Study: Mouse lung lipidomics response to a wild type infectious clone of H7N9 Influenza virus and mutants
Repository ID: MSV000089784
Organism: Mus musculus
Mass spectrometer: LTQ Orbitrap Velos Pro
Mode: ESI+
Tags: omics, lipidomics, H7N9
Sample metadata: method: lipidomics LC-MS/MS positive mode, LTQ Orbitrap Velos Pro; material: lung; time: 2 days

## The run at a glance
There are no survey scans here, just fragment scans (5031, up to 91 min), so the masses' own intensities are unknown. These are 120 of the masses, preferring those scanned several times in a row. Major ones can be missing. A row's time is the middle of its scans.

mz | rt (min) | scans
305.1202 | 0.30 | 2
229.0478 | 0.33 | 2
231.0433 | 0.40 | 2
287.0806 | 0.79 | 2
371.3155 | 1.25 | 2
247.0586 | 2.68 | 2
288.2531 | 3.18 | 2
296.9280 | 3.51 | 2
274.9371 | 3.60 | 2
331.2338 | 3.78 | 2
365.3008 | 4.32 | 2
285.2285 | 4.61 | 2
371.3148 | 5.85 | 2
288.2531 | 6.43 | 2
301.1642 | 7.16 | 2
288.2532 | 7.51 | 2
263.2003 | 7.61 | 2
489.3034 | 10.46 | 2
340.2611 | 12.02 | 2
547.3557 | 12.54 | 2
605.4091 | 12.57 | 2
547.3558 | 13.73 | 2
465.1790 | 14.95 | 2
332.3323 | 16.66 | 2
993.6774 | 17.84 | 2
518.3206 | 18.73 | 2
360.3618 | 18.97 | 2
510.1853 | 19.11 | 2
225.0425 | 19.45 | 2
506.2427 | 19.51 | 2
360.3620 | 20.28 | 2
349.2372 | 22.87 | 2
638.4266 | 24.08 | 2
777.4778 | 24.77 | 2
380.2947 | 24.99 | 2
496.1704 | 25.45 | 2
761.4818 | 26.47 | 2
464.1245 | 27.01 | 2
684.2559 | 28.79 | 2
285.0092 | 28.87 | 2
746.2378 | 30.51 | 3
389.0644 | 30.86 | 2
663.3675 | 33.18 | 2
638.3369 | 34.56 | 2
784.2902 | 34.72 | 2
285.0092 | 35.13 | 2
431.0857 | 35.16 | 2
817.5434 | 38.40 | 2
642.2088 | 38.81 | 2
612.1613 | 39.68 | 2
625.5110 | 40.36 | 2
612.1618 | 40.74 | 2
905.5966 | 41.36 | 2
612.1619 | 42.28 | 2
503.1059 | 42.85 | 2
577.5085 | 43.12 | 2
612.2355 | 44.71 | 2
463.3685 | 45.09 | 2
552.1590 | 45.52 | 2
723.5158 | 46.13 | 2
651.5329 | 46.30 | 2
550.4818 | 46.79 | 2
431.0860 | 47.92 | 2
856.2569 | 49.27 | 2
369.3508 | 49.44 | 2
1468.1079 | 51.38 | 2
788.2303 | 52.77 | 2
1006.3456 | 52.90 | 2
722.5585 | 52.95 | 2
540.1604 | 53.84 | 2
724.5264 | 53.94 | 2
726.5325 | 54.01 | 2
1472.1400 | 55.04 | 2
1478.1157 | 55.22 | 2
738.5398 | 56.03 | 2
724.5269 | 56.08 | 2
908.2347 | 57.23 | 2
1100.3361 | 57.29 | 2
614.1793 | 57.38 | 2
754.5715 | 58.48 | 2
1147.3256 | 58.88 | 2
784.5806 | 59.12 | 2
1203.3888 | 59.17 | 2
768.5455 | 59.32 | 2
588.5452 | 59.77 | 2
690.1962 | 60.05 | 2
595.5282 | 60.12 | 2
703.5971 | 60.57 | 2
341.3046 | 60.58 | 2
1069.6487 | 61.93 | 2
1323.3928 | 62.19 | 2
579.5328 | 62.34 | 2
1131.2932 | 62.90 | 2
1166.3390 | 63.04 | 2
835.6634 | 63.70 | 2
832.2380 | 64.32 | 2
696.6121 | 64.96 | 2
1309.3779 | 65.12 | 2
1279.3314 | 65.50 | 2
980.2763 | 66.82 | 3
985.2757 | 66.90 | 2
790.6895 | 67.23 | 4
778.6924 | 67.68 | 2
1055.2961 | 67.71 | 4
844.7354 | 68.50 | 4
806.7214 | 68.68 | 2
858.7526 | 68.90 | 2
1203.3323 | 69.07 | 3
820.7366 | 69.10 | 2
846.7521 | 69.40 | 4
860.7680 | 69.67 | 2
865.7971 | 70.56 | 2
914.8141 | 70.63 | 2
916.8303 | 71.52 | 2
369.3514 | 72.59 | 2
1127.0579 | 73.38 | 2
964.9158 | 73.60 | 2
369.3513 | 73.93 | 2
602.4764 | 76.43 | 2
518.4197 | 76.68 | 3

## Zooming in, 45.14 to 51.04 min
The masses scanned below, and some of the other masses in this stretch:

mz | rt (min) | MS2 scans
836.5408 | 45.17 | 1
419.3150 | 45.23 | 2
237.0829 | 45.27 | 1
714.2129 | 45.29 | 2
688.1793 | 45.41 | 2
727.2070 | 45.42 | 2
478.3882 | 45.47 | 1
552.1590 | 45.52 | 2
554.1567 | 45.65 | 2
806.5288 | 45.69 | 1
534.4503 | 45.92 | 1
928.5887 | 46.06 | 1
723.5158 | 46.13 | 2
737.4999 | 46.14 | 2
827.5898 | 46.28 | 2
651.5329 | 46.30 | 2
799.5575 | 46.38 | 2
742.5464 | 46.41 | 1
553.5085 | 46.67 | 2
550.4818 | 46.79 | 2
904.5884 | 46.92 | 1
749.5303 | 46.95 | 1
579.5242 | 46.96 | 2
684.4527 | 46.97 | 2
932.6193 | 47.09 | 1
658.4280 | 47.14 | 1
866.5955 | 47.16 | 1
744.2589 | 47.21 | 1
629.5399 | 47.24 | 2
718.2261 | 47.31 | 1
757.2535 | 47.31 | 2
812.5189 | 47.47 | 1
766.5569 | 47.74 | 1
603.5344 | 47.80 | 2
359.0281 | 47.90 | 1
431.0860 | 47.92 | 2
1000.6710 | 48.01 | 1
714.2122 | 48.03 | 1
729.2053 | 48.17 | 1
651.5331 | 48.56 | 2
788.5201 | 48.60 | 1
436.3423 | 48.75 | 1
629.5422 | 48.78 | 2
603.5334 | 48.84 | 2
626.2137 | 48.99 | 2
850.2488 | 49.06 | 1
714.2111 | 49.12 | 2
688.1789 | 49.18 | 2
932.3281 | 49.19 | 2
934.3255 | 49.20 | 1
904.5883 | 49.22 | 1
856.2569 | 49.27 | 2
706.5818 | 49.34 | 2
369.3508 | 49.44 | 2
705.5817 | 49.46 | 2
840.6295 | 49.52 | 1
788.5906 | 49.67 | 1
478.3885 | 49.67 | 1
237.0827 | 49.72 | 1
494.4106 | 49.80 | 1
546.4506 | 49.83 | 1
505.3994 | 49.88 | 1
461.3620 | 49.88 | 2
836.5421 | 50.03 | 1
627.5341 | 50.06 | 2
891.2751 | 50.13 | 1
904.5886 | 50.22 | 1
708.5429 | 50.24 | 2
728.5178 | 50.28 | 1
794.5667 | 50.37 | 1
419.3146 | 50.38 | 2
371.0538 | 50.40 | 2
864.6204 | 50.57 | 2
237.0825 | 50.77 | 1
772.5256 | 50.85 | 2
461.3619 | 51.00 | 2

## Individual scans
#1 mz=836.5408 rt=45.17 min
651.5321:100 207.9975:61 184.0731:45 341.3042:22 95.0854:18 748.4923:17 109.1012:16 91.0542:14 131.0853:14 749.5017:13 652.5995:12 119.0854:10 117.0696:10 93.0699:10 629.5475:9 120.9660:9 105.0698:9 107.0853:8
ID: Composition C46H79NO10P+; not identified further. Likely class: Glycerophospholipids.
Peaks:
91.0542: C7H7+
93.0699: C7H9+
95.0854: C7H11+
105.0698: C8H9+
107.0853: C8H11+
109.1012: C8H13+
117.0696: C9H9+
119.0854: C9H11+
131.0853: C10H11+
184.0731: C5H15NO4P+
341.3042: C21H41O3+
629.5475: C41H73O4+
652.5995: C44H78NO2+
748.4923: C42H71NO8P+ (C4H8O2 lost)

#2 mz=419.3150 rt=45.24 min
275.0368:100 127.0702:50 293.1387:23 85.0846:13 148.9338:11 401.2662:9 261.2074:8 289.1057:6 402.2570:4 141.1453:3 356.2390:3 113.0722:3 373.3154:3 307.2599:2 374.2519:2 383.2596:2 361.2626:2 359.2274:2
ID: Ion formula probably C26H43O4+. A better scan would help confirm this. Much of the strong signal is not assigned to this ion.

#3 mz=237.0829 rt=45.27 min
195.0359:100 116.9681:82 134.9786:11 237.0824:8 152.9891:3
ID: Likely inorganic or metal-containing ion.

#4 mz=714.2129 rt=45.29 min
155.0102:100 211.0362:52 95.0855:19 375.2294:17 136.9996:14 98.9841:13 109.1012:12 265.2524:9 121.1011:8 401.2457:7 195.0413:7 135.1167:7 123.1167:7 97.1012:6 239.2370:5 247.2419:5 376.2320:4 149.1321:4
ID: Candidate ion formulas, none certain: C31H41NO16P+ 0.13. Low-mass fragments fit 135.1167 C10H15+, 123.1167 C9H15+, 121.1011 C9H13+, 109.1012 C8H13+, 97.1012 C7H13+, 95.0855 C7H11+.

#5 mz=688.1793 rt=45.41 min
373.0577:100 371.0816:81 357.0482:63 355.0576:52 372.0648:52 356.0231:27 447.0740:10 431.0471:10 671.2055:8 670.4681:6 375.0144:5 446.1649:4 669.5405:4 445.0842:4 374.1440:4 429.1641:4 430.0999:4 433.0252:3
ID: Likely siloxane background ion. A better scan would help confirm this.

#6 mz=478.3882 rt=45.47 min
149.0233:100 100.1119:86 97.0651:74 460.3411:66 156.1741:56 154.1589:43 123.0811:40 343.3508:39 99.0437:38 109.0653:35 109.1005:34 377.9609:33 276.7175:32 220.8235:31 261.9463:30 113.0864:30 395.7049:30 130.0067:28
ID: Ion formula probably C29H52NO4+.
Peaks:
97.0651: C6H9O+
99.0437: C5H7O2+
100.1119: C6H14N+
109.0653: C7H9O+
109.1005: C8H13+
123.0811: C8H11O+
149.0233: C8H5O3+
154.1589: C10H20N+
156.1741: C10H22N+

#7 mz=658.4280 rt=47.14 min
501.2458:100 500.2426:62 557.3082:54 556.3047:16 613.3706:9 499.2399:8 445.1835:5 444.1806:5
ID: Candidate ion formulas, none certain: C38H60NO8+ 0.15.

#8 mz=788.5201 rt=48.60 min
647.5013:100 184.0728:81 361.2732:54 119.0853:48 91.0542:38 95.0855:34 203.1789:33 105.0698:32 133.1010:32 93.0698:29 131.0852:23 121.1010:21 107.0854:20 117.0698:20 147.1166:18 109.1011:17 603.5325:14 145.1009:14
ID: Composition C45H75NO8P+; not identified further. Likely class: Glycerophospholipids.
Peaks:
91.0542: C7H7+
93.0698: C7H9+
95.0855: C7H11+
105.0698: C8H9+
107.0854: C8H11+
109.1011: C8H13+
117.0698: C9H9+
119.0853: C9H11+
121.1010: C9H13+
131.0852: C10H11+
133.1010: C10H13+
145.1009: C11H13+
147.1166: C11H15+
184.0728: C5H15NO4P+
203.1789: C15H23+
361.2732: C23H37O3+
603.5325: C39H71O4+

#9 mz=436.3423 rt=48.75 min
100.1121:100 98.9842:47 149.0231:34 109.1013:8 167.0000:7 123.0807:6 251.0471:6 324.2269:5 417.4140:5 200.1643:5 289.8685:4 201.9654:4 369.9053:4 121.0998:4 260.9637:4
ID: Low-mass fragments fit 123.0807 C8H11O+, 109.1013 C8H13+, 100.1121 C6H14N+.

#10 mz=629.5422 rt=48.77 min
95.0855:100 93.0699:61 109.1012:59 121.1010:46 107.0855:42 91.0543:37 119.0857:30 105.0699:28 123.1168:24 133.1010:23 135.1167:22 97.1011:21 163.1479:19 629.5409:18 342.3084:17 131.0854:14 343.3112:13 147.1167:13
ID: Candidate ion formulas, none certain: C36H73N2O6+ 0.22. Low-mass fragments fit 163.1479 C12H19+, 147.1167 C11H15+, 135.1167 C10H15+, 133.1010 C10H13+, 131.0854 C10H11+, 123.1168 C9H15+, 121.1010 C9H13+, 119.0857 C9H11+, 109.1012 C8H13+, 107.0855 C8H11+, 105.0699 C8H9+, 97.1011 C7H13+, 95.0855 C7H11+, 93.0699 C7H9+, 91.0543 C7H7+. Possible markers: 91.0543 (benzyl or tropylium).

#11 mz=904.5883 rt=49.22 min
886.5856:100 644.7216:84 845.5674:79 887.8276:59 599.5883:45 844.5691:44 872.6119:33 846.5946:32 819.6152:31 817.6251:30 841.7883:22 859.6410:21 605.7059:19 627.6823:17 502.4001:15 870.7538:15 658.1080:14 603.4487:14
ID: Ion formula probably C47H87NO13P+.

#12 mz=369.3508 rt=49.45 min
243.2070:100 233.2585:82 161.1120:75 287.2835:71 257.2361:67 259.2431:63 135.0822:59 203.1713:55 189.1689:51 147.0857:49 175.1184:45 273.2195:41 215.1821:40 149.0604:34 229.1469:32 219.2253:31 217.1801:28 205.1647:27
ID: Composition C27H45+; not identified further. A better scan would help confirm this. Much of the strong signal is not assigned to this ion.

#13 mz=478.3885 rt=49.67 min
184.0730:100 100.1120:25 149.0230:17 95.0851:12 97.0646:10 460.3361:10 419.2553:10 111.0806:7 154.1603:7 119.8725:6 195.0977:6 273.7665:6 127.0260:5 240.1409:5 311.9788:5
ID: Low-mass fragments fit 111.0806 C7H11O+, 100.1120 C6H14N+, 97.0646 C6H9O+, 95.0851 C7H11+.

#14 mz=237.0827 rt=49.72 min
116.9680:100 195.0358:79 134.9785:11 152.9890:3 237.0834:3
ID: Likely inorganic or metal-containing ion.

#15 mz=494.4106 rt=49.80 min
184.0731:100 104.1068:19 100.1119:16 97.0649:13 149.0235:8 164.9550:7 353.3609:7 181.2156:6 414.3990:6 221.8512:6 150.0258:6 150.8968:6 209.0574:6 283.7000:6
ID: Low-mass fragments fit 104.1068 C5H14NO+, 100.1119 C6H14N+, 97.0649 C6H9O+. Possible markers: 104.1068 (choline).

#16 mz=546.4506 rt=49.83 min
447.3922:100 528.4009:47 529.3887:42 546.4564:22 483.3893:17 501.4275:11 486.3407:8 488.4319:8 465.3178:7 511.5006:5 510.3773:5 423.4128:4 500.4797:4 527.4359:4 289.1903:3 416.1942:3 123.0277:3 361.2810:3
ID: Ion formula probably C34H60NO4+. A better scan would help confirm this. Much of the strong signal is not assigned to this ion.

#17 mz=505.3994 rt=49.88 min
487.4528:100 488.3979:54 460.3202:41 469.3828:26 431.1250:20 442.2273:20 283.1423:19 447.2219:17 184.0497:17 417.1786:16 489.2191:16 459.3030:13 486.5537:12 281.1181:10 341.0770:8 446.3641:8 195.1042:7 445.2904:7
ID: Ion formula probably C30H53N2O4+. A better scan would help confirm this. Much of the strong signal is not assigned to this ion.

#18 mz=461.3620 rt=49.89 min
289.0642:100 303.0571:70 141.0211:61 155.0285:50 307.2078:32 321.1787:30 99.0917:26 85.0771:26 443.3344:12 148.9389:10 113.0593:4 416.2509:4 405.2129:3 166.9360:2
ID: Ion formula probably C29H49O4+. A better scan would help confirm this. Much of the strong signal is not assigned to this ion.

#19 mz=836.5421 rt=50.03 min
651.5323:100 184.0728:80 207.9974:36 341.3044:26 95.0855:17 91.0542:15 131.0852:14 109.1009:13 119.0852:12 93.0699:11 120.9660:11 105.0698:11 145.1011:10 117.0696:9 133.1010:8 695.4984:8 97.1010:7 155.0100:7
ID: Composition C46H79NO10P+; not identified further. Likely class: Glycerophospholipids.
Peaks:
91.0542: C7H7+
93.0699: C7H9+
95.0855: C7H11+
97.1010: C7H13+
105.0698: C8H9+
109.1009: C8H13+
117.0696: C9H9+
119.0852: C9H11+
131.0852: C10H11+
133.1010: C10H13+
145.1011: C11H13+
155.0100: C3H8O5P+
184.0728: C5H15NO4P+
341.3044: C21H41O3+
695.4984: C40H72O7P+

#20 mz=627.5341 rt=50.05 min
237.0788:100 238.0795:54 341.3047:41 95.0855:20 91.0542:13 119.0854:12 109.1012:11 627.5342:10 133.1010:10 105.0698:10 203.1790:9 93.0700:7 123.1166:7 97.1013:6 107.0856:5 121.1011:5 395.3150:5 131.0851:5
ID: Ion formula probably C41H71O4+.

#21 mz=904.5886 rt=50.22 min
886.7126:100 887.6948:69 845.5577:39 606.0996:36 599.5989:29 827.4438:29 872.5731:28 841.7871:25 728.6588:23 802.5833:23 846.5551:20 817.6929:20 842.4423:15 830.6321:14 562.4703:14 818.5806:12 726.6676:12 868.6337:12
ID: Ion formula probably C47H87NO13P+. Much of the strong signal is not assigned to this ion.

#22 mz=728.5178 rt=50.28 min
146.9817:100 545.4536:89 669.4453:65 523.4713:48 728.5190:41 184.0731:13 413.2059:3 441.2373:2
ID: Likely formula C38H76NO8P ([M+Na]+, ion C38H76NNaO8P+). Likely class: Glycerophospholipids.
Peaks:
146.9817: C2H5NaO4P+
669.4453: C35H67NaO8P+ (C3H9N lost)
728.5190: precursor

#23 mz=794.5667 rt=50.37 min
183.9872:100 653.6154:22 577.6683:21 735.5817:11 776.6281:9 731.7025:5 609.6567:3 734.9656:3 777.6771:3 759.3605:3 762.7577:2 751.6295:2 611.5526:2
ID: Ion formula probably C45H81NO8P+.

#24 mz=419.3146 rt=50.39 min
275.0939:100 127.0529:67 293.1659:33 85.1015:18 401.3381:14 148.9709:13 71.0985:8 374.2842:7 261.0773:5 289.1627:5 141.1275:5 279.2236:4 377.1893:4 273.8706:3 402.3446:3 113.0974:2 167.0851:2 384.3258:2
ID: Ion formula probably C26H43O4+. Much of the strong signal is not assigned to this ion.

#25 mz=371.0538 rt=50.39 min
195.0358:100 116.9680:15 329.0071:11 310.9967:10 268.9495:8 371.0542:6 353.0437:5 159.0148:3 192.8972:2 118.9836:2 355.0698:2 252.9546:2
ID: Likely metal adduct ion.

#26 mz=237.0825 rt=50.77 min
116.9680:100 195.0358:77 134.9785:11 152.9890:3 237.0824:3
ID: Likely inorganic or metal-containing ion.

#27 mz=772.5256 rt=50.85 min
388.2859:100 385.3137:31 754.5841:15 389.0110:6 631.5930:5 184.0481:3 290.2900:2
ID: Composition C45H75NO7P+; not identified further. Likely class: Glycerophospholipids. A better scan would help confirm this.
Peaks:
388.2859: C24H38NO3+

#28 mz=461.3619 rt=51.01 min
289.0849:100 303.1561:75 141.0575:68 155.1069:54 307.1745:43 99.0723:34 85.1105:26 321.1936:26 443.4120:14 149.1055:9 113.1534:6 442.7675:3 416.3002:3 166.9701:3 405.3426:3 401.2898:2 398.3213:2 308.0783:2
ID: Ion formula probably C29H49O4+. A better scan would help confirm this. Much of the strong signal is not assigned to this ion.

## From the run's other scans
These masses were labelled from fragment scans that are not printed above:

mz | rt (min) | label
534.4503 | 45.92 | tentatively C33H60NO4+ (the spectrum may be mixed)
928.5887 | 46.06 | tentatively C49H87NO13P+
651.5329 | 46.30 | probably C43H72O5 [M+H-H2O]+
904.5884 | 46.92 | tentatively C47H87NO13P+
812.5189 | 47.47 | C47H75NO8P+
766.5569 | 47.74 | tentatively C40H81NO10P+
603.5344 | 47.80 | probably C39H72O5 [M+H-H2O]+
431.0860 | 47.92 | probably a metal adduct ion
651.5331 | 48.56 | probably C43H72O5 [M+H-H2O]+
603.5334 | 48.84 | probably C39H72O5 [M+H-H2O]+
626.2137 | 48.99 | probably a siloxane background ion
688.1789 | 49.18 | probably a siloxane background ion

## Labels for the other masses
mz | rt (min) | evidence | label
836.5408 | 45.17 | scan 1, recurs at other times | C46H79NO10P+ (perhaps background, or a peak's tail)
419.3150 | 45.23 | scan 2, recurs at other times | tentatively C26H43O4+ (the spectrum may be mixed) (perhaps background, or a peak's tail)
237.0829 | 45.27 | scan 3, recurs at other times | probably an inorganic or metal-containing ion (perhaps background, or a peak's tail)
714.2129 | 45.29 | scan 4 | not assigned
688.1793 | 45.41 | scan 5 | probably a siloxane background ion
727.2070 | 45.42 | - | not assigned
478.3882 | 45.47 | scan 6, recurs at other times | tentatively C29H52NO4+ (perhaps background, or a peak's tail)
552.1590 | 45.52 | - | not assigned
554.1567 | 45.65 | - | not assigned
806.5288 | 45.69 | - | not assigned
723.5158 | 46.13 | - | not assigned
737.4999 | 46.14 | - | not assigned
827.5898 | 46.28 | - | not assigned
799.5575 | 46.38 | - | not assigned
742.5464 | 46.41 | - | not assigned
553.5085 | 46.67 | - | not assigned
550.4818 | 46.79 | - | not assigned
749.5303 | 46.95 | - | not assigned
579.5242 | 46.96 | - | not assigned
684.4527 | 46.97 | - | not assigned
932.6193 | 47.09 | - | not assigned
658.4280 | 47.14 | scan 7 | not assigned
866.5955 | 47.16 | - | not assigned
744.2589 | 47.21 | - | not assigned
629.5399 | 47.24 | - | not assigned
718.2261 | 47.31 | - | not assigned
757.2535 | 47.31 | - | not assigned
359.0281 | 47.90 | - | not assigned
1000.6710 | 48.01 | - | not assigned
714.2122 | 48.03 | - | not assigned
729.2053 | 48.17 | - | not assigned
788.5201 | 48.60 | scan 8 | C45H75NO8P+
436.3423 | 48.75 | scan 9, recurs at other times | not assigned (perhaps background, or a peak's tail)
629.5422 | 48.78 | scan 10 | not assigned
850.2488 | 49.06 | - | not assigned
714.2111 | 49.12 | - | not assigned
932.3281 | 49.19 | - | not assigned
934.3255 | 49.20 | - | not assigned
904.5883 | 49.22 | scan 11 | tentatively C47H87NO13P+
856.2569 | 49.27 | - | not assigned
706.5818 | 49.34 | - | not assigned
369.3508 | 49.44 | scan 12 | probably C27H45+ (the spectrum may be mixed)
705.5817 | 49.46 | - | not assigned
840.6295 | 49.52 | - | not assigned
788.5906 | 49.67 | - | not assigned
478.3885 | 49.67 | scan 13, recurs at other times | not assigned (perhaps background, or a peak's tail)
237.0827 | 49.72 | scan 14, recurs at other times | probably an inorganic or metal-containing ion (perhaps background, or a peak's tail)
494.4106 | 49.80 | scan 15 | not assigned
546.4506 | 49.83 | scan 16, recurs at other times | tentatively C34H60NO4+ (the spectrum may be mixed) (perhaps background, or a peak's tail)
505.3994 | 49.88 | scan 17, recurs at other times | tentatively C30H53N2O4+ (the spectrum may be mixed) (perhaps background, or a peak's tail)
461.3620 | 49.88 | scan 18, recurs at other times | tentatively C29H49O4+ (the spectrum may be mixed) (perhaps background, or a peak's tail)
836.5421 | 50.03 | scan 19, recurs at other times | C46H79NO10P+ (perhaps background, or a peak's tail)
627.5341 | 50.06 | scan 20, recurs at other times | tentatively C41H71O4+ (perhaps background, or a peak's tail)
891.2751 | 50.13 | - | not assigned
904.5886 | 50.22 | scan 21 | tentatively C47H87NO13P+ (the spectrum may be mixed)
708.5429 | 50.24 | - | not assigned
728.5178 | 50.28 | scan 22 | probably C38H76NO8P [M+Na]+
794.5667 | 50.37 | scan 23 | tentatively C45H81NO8P+
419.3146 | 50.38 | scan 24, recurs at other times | tentatively C26H43O4+ (the spectrum may be mixed) (perhaps background, or a peak's tail)
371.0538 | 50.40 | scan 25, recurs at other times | probably a metal adduct ion (perhaps background, or a peak's tail)
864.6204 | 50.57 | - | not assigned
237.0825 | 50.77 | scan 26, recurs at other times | probably an inorganic or metal-containing ion (perhaps background, or a peak's tail)
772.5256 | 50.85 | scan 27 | probably C45H75NO7P+
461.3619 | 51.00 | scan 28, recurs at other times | tentatively C29H49O4+ (the spectrum may be mixed) (perhaps background, or a peak's tail)